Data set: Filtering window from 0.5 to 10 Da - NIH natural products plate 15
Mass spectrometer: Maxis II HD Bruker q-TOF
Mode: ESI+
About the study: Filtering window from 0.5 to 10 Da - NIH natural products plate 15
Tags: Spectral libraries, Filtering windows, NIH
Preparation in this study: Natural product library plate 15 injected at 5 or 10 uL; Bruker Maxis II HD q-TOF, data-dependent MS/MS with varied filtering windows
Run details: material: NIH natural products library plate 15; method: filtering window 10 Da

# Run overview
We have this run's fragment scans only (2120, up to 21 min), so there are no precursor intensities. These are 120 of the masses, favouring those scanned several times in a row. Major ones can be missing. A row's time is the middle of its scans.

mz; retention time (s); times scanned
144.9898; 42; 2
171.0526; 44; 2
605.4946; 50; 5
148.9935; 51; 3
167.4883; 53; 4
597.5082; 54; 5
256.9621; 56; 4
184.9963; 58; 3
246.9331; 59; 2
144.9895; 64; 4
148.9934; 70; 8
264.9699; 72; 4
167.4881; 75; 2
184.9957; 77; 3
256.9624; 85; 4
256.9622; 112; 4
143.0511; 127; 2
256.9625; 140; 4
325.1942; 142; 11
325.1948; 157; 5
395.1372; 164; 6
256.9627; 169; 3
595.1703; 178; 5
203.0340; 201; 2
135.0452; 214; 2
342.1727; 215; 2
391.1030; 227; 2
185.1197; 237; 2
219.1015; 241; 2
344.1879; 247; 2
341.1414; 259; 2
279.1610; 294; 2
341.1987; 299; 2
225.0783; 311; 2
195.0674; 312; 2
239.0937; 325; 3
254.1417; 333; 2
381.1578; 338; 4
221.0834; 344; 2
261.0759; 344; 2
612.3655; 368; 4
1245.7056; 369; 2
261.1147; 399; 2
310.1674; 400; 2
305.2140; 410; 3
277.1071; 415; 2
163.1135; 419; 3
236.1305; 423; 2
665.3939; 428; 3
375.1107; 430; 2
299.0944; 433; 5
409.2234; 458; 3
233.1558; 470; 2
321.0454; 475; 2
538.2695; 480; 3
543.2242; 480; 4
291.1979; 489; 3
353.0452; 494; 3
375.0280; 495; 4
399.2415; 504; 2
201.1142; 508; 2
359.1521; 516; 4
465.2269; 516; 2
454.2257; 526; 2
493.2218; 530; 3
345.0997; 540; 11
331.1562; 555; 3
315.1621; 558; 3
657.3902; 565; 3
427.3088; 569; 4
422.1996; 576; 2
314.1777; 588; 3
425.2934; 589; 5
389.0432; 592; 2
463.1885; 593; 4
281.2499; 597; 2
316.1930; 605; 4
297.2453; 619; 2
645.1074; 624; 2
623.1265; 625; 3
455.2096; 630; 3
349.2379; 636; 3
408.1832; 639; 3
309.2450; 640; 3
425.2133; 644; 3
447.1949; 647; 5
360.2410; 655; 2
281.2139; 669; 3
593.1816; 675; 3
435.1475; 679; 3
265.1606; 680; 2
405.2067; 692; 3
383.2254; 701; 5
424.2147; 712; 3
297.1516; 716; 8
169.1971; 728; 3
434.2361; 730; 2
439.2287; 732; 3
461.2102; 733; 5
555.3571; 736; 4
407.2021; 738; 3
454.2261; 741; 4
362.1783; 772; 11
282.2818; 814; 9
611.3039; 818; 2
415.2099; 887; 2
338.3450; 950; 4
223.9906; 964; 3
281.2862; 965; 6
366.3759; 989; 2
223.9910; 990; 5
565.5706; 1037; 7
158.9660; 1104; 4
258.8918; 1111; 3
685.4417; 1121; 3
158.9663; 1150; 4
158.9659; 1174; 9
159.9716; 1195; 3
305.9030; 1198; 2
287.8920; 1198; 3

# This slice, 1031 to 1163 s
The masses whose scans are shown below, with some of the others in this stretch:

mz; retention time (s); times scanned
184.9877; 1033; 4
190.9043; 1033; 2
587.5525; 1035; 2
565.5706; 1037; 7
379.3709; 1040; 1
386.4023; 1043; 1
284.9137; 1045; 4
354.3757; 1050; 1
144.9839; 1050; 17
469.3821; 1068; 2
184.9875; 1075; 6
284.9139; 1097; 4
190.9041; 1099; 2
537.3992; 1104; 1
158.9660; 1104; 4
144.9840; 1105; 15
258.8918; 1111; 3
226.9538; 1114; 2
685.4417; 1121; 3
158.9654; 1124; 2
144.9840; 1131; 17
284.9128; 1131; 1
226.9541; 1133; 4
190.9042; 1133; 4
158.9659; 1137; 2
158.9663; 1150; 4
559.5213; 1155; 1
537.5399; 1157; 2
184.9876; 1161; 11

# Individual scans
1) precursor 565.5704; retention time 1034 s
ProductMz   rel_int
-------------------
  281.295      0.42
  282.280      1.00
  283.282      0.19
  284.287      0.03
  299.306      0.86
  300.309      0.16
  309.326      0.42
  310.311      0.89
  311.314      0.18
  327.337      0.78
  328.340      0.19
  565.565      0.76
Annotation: Likely N-[2-(hexadecanoylamino)ethyl]octadecanamide, CCCCCCCCCCCCCCCCCC(=O)NCCNC(=O)CCCCCCCCCCCCCCC or a close isomer (C36H72N2O2, [M+H]+). Estimated probability 0.73. Likely class: Fatty Acyls.
Annotated peaks:
  565.565 = precursor
  327.337 = C20H43N2O+
  310.311 = C20H40NO+
  309.326 = C20H41N2+
  299.306 = C18H39N2O+
  282.280 = C18H36NO+
  281.295 = C18H37N2+

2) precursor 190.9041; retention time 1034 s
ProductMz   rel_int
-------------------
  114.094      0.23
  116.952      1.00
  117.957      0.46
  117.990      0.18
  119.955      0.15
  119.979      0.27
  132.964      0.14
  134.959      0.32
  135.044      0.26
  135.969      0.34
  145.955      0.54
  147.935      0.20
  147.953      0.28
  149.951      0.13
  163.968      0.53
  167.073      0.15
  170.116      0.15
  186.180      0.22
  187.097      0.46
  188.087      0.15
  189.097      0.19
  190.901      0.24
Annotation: Reads as inorganic or metal-containing ion. A better scan would help confirm this. Estimated probability 0.78.

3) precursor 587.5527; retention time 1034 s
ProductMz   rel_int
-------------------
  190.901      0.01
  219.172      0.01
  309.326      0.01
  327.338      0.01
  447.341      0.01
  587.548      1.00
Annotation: Appears at about the same time as scan 1, and together they fit one molecule, C36H72N2O2, as [M+H]+ there and [M+Na]+ here. That would make the ion C36H72N2NaO2+.
Annotated peaks:
  587.548 = precursor
  327.338 = C20H43N2O+
  309.326 = C20H41N2+
  219.172 = C13H24NaO+
Chance of each structure for C36H72N2O2 [M+Na]+:
  N-[4-(hexadecanoylamino)butyl]hexadecanamide, CCCCCCCCCCCCCCCC(=O)NCCCCNC(=O)CCCCCCCCCCCCCCC: 0.43
  N-[2-(hexadecanoylamino)ethyl]octadecanamide, CCCCCCCCCCCCCCCCCC(=O)NCCNC(=O)CCCCCCCCCCCCCCC: 0.09
  something else: 0.48

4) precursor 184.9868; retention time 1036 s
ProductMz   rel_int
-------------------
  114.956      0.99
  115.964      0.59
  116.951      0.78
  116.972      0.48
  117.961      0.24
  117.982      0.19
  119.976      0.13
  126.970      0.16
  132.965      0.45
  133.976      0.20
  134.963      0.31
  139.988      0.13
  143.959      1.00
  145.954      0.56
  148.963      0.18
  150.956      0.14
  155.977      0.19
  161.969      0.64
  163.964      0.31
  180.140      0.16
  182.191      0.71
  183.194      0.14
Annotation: Reads as inorganic or metal-containing ion. Estimated probability 0.80.

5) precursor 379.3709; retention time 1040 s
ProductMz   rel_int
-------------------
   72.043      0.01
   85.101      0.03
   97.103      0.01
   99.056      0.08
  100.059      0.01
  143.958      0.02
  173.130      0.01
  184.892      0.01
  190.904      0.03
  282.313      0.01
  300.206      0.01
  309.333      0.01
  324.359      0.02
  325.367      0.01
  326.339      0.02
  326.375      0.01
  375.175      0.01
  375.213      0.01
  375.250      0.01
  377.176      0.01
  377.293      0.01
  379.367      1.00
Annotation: By mass alone: 99.056 C4H7N2O+, 85.101 C6H13+.

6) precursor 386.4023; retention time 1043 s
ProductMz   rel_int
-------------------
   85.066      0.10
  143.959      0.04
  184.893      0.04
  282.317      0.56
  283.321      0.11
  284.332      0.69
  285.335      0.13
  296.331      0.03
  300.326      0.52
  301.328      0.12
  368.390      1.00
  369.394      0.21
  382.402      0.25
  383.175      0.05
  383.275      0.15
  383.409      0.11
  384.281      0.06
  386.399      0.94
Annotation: Tentative composition C24H52NO2+. Estimated probability 0.76.
Annotated peaks:
  386.399 = precursor
  368.390 = C24H50NO+ (H2O lost)
  300.326 = C19H42NO+ (C5H10O lost)
  284.332 = C19H42N+ (C5H10O2 lost)
  282.317 = C19H40N+ (C5H12O2 lost)

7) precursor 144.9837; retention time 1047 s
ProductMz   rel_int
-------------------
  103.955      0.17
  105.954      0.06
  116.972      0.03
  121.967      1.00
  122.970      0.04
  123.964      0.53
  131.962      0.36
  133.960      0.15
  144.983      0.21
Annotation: Reads as inorganic or metal-containing ion. Estimated probability 0.80.

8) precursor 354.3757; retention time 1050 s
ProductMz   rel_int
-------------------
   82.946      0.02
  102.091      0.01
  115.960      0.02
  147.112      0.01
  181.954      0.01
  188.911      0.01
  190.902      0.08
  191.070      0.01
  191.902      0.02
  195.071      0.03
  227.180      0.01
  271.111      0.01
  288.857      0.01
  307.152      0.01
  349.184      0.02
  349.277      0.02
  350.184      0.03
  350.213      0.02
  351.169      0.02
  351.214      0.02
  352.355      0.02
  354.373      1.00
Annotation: By mass alone: 147.112 C6H15N2O2+.

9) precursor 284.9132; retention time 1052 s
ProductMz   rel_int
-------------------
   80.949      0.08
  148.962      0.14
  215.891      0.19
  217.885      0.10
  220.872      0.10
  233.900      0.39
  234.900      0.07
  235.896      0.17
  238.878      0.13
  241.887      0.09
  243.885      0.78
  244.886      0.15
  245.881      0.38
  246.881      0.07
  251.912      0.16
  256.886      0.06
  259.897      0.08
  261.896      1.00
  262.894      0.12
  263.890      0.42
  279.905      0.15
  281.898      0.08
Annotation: Reads as inorganic or metal-containing ion. Estimated probability 0.80.

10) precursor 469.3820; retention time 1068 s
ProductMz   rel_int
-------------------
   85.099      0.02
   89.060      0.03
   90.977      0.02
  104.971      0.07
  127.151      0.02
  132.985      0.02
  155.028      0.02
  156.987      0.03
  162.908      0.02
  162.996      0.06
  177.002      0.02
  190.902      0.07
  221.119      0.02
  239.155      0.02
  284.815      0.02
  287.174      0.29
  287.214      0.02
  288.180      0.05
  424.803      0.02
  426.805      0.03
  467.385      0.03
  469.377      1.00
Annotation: By mass alone: 89.060 C4H9O2+. Candidate ion formulas, none certain: C26H55NaO3P+, score 0.11.

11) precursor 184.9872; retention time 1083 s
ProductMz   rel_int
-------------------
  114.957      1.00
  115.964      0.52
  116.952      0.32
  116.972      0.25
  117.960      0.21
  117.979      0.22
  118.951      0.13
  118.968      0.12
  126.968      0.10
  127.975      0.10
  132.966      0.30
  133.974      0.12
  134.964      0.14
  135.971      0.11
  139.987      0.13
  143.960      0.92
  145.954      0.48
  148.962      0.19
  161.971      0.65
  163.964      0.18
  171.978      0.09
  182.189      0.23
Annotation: Reads as inorganic or metal-containing ion. Estimated probability 0.80.

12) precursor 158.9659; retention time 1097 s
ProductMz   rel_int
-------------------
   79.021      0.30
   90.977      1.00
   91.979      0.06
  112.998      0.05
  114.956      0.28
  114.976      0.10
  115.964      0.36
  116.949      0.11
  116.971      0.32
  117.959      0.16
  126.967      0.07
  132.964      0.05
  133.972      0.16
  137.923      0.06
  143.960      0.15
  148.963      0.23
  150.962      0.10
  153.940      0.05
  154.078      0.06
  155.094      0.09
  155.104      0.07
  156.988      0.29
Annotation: Reads as salt cluster ion. Estimated probability 0.65.

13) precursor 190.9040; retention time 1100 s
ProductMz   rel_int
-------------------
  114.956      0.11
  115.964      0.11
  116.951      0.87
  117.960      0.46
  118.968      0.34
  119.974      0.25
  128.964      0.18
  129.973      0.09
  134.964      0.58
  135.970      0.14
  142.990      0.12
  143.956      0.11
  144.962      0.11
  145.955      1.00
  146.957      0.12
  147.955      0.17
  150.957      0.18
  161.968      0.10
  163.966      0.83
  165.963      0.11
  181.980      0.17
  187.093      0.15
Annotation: Reads as inorganic or metal-containing ion. Estimated probability 0.80.

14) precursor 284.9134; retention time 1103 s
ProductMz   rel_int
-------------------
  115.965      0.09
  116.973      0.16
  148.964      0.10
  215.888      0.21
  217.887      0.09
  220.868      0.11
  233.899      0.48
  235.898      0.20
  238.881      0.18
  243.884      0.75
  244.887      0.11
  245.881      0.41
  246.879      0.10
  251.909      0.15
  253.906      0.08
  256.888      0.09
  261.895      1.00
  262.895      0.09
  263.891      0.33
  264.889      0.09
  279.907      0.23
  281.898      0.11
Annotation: Reads as inorganic or metal-containing ion. Estimated probability 0.80.

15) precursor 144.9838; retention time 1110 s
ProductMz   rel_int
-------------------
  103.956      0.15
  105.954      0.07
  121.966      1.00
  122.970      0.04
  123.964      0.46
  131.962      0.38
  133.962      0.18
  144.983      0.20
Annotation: Reads as inorganic or metal-containing ion. Estimated probability 0.80.

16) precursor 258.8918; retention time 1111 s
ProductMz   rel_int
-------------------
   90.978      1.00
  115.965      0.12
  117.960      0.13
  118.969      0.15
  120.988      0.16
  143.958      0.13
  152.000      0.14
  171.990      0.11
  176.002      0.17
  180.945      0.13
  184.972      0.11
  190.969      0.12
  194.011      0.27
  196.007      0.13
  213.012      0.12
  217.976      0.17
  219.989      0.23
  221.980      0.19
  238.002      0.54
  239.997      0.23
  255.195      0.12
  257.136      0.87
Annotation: Reads as inorganic or metal-containing ion. A better scan would help confirm this. Estimated probability 0.72.

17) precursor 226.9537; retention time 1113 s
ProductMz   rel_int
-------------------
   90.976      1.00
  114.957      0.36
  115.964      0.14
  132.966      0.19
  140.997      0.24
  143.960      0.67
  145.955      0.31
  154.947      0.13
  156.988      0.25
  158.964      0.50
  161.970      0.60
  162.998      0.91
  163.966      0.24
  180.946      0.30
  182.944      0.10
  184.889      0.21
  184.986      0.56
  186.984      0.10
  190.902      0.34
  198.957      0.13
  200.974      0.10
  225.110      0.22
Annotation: Reads as salt cluster ion. Estimated probability 0.80.

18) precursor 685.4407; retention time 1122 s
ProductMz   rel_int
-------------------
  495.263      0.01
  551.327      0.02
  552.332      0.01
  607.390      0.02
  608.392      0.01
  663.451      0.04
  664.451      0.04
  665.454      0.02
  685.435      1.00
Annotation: Ion formula C42H63NaO4P+; adduct and structure open.

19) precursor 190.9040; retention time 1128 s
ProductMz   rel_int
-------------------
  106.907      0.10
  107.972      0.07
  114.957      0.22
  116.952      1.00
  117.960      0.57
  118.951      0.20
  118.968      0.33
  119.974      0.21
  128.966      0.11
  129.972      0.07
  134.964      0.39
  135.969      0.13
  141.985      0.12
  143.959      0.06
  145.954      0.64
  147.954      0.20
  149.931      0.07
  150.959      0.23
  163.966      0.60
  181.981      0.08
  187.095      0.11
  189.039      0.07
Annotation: Reads as inorganic or metal-containing ion. Estimated probability 0.80.

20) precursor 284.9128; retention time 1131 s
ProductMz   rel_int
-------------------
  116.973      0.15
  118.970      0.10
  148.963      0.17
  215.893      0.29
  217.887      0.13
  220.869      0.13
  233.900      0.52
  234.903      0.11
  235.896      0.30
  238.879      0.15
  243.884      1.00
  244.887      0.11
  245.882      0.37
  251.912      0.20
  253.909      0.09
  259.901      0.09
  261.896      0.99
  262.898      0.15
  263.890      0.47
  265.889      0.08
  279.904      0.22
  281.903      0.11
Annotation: Reads as inorganic or metal-containing ion. Estimated probability 0.80.

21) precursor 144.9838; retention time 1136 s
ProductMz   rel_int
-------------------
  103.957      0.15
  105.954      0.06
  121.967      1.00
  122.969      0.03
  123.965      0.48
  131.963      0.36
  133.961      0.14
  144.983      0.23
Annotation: Reads as inorganic or metal-containing ion. Estimated probability 0.80.

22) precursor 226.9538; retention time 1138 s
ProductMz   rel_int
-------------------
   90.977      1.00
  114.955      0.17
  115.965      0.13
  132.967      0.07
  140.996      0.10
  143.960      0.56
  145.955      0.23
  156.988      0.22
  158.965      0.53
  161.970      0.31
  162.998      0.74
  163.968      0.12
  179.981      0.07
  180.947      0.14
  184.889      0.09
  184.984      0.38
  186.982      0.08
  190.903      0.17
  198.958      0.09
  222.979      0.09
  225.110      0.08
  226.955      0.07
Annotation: Reads as salt cluster ion. Estimated probability 0.80.

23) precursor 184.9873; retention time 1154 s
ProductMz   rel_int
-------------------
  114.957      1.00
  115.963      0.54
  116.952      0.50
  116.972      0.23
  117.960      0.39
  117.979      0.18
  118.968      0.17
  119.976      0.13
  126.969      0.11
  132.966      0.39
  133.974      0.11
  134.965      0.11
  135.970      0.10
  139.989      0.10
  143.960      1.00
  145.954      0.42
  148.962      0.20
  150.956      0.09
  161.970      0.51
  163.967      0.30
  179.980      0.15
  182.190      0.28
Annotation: Reads as inorganic or metal-containing ion. Estimated probability 0.80.

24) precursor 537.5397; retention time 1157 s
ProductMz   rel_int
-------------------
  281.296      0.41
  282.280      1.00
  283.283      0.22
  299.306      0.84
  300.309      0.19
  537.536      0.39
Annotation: Tentatively N-[2-(hexadecanoylamino)ethyl]hexadecanamide, CCCCCCCCCCCCCCCC(=O)NCCNC(=O)CCCCCCCCCCCCCCC or a related isomer (C34H68N2O2, [M+H]+). Estimated probability 0.68. Likely class: Fatty Acyls.
Annotated peaks:
  537.536 = precursor
  299.306 = C18H39N2O+
  282.280 = C18H36NO+
  281.296 = C18H37N2+

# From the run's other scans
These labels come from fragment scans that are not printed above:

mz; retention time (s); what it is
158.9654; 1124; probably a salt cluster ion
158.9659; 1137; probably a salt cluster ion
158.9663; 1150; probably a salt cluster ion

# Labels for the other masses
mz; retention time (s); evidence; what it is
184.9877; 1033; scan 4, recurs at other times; probably an inorganic or metal-containing ion (perhaps background, or a peak's tail)
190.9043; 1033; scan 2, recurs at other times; probably an inorganic or metal-containing ion (perhaps background, or a peak's tail)
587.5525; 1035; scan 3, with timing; probably [M+Na]+ of the molecule that gives 565.5706 (likely N-[2-(hexadecanoylamino)ethyl]octadecanamide or an isomer), usually a lab contaminant
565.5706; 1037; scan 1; likely N-[2-(hexadecanoylamino)ethyl]octadecanamide or an isomer, C36H72N2O2 [M+H]+, usually a lab contaminant
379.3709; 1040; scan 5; unassigned
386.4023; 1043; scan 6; tentatively C24H52NO2+
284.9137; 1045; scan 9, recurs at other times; probably an inorganic or metal-containing ion (perhaps background, or a peak's tail)
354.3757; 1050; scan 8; unassigned
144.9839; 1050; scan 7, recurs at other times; probably an inorganic or metal-containing ion (perhaps background, or a peak's tail)
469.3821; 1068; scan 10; unassigned
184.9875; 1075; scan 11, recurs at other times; probably an inorganic or metal-containing ion (perhaps background, or a peak's tail)
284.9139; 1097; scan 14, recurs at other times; probably an inorganic or metal-containing ion (perhaps background, or a peak's tail)
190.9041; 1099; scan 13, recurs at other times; probably an inorganic or metal-containing ion (perhaps background, or a peak's tail)
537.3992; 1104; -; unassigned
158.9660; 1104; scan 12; probably a salt cluster ion
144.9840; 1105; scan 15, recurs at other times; probably an inorganic or metal-containing ion (perhaps background, or a peak's tail)
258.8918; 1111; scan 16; probably an inorganic or metal-containing ion
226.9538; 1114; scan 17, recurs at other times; probably a salt cluster ion (perhaps background, or a peak's tail)
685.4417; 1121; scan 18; probably C42H63NaO4P+
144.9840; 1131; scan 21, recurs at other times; probably an inorganic or metal-containing ion (perhaps background, or a peak's tail)
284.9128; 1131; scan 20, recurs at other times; probably an inorganic or metal-containing ion (perhaps background, or a peak's tail)
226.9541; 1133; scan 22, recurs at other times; probably a salt cluster ion (perhaps background, or a peak's tail)
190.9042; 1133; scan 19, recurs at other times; probably an inorganic or metal-containing ion (perhaps background, or a peak's tail)
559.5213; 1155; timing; probably [M+Na]+ of the molecule that gives 537.5399 (tentatively N-[2-(hexadecanoylamino)ethyl]hexadecanamide or an isomer), usually a lab contaminant
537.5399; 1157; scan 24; tentatively N-[2-(hexadecanoylamino)ethyl]hexadecanamide or an isomer, C34H68N2O2 [M+H]+, usually a lab contaminant
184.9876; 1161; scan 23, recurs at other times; probably an inorganic or metal-containing ion (perhaps background, or a peak's tail)

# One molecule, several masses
- At 1037 s, 2 masses probably come from one molecule, likely N-[2-(hexadecanoylamino)ethyl]octadecanamide or an isomer (C36H72N2O2), usually a lab contaminant: 565.5706 [M+H]+ and 587.5525 [M+Na]+.
- At 1157 s, 2 masses probably come from one molecule, tentatively N-[2-(hexadecanoylamino)ethyl]hexadecanamide or an isomer (C34H68N2O2), usually a lab contaminant: 537.5399 [M+H]+ and 559.5213 [M+Na]+.